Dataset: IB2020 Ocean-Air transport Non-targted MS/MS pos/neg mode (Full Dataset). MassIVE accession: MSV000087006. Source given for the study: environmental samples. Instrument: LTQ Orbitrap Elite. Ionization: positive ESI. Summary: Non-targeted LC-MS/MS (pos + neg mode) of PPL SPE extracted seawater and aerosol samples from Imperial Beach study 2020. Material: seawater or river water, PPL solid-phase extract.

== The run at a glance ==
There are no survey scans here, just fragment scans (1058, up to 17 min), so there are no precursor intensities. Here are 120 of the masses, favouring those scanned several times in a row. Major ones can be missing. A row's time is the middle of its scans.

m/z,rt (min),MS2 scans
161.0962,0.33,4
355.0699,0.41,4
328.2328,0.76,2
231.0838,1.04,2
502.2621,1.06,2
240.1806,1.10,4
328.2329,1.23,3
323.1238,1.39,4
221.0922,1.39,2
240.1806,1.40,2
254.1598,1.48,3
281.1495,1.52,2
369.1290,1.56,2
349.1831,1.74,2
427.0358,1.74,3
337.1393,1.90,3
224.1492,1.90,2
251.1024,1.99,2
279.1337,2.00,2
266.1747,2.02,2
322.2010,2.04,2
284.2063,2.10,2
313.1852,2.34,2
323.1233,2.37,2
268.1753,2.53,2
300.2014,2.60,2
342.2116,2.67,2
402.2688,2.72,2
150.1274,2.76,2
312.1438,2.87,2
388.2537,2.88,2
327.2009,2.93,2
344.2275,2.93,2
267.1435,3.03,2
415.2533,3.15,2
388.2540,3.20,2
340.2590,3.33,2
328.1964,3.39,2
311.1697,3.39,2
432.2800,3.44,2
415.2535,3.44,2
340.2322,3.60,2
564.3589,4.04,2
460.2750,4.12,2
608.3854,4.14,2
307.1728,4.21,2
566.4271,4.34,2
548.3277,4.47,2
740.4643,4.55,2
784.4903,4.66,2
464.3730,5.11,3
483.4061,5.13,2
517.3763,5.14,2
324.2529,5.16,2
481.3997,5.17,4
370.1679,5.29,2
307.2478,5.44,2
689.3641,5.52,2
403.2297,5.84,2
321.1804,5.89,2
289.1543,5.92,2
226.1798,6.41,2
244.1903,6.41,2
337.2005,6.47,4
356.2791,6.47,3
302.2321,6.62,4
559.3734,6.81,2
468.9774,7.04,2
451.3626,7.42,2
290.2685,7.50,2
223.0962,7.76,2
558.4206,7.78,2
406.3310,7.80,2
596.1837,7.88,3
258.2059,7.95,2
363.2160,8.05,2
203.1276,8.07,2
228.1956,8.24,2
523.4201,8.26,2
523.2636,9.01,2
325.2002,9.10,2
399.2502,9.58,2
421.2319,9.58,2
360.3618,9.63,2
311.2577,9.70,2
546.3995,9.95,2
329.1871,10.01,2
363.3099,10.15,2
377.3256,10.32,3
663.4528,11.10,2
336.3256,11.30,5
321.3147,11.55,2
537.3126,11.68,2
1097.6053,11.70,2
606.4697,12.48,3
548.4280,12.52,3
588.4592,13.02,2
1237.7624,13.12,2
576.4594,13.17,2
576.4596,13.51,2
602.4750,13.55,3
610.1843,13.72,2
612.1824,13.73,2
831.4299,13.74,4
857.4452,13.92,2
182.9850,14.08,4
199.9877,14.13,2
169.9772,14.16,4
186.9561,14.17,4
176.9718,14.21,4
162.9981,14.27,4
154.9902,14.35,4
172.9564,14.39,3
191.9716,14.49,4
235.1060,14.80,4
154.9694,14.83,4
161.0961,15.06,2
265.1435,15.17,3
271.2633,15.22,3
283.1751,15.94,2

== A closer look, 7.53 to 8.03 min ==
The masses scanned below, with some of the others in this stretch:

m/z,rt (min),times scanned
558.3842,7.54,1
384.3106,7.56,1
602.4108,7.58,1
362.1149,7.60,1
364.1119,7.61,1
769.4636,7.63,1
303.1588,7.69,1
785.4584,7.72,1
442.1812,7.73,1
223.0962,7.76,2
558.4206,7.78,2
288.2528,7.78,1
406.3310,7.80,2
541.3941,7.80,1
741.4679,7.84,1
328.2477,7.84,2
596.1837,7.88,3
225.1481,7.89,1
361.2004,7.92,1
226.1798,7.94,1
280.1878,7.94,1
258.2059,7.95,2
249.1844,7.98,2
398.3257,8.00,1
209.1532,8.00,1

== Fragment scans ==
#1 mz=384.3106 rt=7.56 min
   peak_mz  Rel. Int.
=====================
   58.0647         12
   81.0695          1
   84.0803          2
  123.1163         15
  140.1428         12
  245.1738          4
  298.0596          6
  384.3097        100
Ion formula C22H42NO4+; adduct and structure open. Estimated probability 1.00.

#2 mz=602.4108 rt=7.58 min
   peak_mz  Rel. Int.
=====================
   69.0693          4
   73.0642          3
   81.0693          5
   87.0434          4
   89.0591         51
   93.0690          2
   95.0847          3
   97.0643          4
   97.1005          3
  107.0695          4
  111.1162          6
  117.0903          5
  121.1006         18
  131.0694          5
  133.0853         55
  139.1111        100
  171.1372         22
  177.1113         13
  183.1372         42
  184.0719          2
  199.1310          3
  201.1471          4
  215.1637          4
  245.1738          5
Likely formula C28H56O12 ([M+NH4]+, ion C28H60NO12+). Estimated probability 0.99.

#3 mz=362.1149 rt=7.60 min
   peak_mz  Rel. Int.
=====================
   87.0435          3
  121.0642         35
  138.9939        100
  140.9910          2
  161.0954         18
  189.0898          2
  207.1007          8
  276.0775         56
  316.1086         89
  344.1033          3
Putatively bezafibrate (C19H20ClNO4, [M+H]+): CC(C)(Oc1ccc(CCNC(=O)c2ccc(Cl)cc2)cc1)C(=O)O Isomers are not excluded.

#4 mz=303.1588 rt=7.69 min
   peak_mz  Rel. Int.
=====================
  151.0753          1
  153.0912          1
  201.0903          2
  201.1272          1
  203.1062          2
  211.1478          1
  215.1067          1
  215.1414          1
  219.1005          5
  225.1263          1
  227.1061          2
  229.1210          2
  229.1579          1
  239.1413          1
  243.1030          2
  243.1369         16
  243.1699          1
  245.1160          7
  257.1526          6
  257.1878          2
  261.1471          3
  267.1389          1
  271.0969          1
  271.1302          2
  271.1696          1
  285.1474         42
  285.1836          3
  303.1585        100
Ion formula C18H23O4+; adduct and structure open. Estimated probability 1.00.

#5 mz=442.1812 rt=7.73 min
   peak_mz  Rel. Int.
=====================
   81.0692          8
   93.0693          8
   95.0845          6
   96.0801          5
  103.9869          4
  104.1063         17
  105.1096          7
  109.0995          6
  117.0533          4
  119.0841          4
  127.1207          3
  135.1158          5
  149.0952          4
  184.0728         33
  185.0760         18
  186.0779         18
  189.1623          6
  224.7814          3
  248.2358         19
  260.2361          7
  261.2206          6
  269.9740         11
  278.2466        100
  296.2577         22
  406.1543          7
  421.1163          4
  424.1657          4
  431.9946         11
By mass alone: 104.1063 C5H14NO+, 95.0845 C7H11+, 93.0693 C7H9+, 81.0692 C6H9+.

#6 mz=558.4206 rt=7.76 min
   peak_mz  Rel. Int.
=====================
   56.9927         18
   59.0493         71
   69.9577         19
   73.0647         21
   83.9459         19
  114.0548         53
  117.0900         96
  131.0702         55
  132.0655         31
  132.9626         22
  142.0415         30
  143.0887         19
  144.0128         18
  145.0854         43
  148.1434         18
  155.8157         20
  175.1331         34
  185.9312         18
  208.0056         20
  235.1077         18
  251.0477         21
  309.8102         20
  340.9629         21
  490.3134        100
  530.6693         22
Tentative composition C27H60NO10+. Estimated probability 0.57.

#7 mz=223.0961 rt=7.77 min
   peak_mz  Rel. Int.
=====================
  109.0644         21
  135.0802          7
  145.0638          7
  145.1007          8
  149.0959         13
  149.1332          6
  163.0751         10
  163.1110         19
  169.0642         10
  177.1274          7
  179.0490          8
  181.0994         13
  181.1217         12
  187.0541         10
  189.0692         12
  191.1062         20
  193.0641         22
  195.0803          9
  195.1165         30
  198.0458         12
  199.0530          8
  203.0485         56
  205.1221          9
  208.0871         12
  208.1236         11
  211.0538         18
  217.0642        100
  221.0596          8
Precursor loses 3 H2O to 169.0642, C2H4O2 to 163.0751, C2H2O3 to 149.0959. Ion formula C12H15O4+; adduct and structure open. This scan alone may not settle the call.

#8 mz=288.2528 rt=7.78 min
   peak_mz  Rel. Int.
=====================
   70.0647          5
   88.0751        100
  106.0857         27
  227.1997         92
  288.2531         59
[M+H]+ of C16H33NO3: Lauryl diethanolamide, CCCCCCCCCCCC(=O)N(CCO)CCO, or an isomer much like it. Estimated probability 0.96.
Ranked candidates for C16H33NO3 [M+H]+: Lauryl diethanolamide, CCCCCCCCCCCC(=O)N(CCO)CCO 15%; other 85%

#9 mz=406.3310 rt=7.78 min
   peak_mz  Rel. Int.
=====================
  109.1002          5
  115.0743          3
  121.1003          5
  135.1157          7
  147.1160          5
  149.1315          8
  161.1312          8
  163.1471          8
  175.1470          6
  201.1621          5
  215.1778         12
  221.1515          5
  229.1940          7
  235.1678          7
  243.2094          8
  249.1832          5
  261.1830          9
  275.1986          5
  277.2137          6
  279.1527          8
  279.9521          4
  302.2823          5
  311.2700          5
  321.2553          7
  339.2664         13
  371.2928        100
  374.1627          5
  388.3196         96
Likely formula C25H43NO3 ([M+H]+, ion C25H44NO3+). Estimated probability 0.88.
Ranked candidates for C25H43NO3 [M+H]+: COC(=O)CCC(C)C1CCC2C3CCC4CC(N)CCC4(C)C3CC(O)C12C (in silico) 11%; COC(=O)CCC(C)C1CCC2C3C(O)CC4CC(N)CCC4(C)C3CCC12C 4%; COC(=O)CCC(C)C1CCC2C3CCC4CC(O)CCC4(C)C3CC(N)C12C 3%; other 82%

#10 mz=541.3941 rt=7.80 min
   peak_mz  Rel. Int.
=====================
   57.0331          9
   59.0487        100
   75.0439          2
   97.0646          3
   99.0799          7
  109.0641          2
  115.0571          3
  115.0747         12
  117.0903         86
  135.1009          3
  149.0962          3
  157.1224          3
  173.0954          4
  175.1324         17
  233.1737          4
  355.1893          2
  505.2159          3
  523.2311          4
Tentative: PPG (9) (C27H56O10, [M+H]+), CC(O)COC(C)COC(C)COC(C)COC(C)COC(C)COC(C)COC(C)COC(C)CO, or a close isomer.

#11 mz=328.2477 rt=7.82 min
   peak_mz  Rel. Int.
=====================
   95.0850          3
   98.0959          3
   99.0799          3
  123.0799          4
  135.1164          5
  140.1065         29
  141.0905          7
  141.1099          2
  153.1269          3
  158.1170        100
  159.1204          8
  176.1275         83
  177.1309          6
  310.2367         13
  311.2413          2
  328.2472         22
C18H33NO4, [M+H]+, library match (level 2). SMILES CC(C)CC1NC(=O)CCCCCCCC(C)OC(=O)CC1O

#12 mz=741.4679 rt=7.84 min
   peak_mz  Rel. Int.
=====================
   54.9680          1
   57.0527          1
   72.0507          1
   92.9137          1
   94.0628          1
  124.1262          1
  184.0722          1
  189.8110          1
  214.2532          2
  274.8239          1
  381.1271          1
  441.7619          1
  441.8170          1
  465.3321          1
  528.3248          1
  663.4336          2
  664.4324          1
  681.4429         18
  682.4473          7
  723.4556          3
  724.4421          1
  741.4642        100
Precursor loses H2O to 723.4556, C2H4O2 to 681.4429. Tentative composition C45H66NaO7+. This scan alone may not settle the call.

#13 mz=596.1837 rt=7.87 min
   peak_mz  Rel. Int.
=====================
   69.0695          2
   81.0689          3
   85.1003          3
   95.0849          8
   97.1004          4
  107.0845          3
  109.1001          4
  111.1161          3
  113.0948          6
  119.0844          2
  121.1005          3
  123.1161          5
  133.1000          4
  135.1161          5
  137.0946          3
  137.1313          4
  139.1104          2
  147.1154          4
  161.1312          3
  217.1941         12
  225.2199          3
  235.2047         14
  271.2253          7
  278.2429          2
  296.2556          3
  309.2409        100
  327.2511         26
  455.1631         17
Precursor loses C2H8NO4P to 455.1631. By mass alone: 135.1161 C10H15+, 123.1161 C9H15+, 95.0849 C7H11+.

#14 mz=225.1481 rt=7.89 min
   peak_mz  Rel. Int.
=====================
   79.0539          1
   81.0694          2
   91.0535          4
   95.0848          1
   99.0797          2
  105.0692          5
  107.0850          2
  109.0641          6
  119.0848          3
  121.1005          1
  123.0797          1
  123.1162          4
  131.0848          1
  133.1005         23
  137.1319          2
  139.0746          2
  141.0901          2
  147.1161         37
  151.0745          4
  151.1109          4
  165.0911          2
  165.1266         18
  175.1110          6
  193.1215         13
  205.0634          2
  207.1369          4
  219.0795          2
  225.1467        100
Likely formula C13H20O3 ([M+H]+, ion C13H21O3+). Estimated probability 0.99.
Ranked candidates for C13H20O3 [M+H]+: Methyl jasmonate, CCC=CCC1C(=O)CCC1CC(=O)OC 21%; other 79%

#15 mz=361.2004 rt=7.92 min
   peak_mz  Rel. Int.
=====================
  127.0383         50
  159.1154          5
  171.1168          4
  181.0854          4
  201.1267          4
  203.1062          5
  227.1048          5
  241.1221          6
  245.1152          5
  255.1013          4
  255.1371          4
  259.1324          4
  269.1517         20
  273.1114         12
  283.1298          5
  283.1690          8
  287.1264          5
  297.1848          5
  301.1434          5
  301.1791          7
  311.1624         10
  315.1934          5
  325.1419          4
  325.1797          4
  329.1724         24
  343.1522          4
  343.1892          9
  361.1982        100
Ion formula C21H29O5+; adduct and structure open. Estimated probability 0.99.

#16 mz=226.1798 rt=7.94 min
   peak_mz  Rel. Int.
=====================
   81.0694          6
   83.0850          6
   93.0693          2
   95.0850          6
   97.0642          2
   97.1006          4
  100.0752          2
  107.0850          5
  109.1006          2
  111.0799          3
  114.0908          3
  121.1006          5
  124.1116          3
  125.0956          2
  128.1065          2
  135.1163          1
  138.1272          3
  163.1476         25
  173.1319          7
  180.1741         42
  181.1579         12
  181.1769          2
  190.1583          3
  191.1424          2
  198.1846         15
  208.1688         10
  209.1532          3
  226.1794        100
Ion formula C13H24NO2+; adduct and structure open. Estimated probability 1.00.

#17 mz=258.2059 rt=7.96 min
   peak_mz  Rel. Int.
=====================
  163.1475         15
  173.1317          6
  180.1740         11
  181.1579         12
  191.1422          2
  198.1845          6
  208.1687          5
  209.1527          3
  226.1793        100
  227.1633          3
Likely formula C14H27NO3 ([M+H]+, ion C14H28NO3+). Estimated probability 0.98. Class: Fatty Acyls.
Ranked candidates for C14H27NO3 [M+H]+: COC(=O)CCCCCCCCCCCC(N)=O (in silico) 9%; 14-amino-14-oxotetradecanoic acid, NC(=O)CCCCCCCCCCCCC(=O)O (in silico) 3%; other 88%

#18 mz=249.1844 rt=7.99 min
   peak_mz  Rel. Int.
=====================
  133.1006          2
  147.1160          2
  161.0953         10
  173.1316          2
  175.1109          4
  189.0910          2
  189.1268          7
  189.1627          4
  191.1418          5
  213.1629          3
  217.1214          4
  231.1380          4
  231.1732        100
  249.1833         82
Likely formula C16H24O2 ([M+H]+, ion C16H25O2+). Estimated probability 0.97.
Ranked candidates for C16H24O2 [M+H]+: CC1=C2CC3CC(CO)C(C)C2(CC1=O)C3(C)C 13%; CCCC1CCC2=C(CCC3(C)C2=CCC3O)O1 8%; CC1(C)CCCC2(C)C1=CC(=O)C1(C)OCCC21 4%; other 75%

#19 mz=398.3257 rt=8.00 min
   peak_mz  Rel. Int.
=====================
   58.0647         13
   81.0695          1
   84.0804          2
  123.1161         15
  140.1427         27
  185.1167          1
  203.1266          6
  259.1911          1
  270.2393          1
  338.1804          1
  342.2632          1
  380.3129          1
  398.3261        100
Ion formula C23H44NO4+; adduct and structure open. Estimated probability 1.00. Class: Fatty Acyls.

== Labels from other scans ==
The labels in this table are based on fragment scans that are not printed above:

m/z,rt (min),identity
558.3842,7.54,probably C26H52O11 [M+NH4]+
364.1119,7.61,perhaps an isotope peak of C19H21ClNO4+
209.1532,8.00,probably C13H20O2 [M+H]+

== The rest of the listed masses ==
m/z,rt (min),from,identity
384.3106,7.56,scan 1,C22H42NO4+
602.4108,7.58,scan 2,probably C28H56O12 [M+NH4]+
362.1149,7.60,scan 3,"putatively bezafibrate, C19H20ClNO4 [M+H]+"
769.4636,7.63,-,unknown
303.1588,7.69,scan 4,C18H23O4+
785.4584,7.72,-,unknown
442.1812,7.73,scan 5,unknown
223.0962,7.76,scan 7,probably C12H15O4+
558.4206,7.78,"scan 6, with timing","probably [M+NH4]+ of the molecule that gives 541.3941 (tentatively PPG (9) or an isomer), usually a lab contaminant"
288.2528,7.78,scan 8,"Lauryl diethanolamide or an isomer, C16H33NO3 [M+H]+, usually a lab contaminant"
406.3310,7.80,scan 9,probably C25H43NO3 [M+H]+
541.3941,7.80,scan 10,"tentatively PPG (9) or an isomer, C27H56O10 [M+H]+, usually a lab contaminant"
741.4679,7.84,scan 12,tentatively C45H66NaO7+
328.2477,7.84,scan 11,"putatively CC(C)CC1NC(=O)CCCCCCCC(C)OC(=O)CC1O, C18H33NO4 [M+H]+"
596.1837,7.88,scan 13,unknown
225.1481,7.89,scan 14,probably C13H20O3 [M+H]+
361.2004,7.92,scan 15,C21H29O5+
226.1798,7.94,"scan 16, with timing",probably [M+NH4]+ of the molecule that gives 209.1532 (C13H20O2)
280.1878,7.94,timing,probably [M+Na]+ of the molecule that gives 258.2059 (C14H27NO3)
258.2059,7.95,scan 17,probably C14H27NO3 [M+H]+
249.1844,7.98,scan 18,probably C16H24O2 [M+H]+
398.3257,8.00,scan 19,C23H44NO4+

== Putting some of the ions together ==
- At 7.80 min, 2 masses probably come from one molecule, tentatively PPG (9) or an isomer (C27H56O10), usually a lab contaminant: 541.3941 [M+H]+ and 558.4206 [M+NH4]+.
- At 7.95 min, 2 masses probably come from one molecule, C14H27NO3: 258.2059 [M+H]+ and 280.1878 [M+Na]+.
- At 8.00 min, 2 masses probably come from one molecule, C13H20O2: 209.1532 [M+H]+ and 226.1798 [M+NH4]+.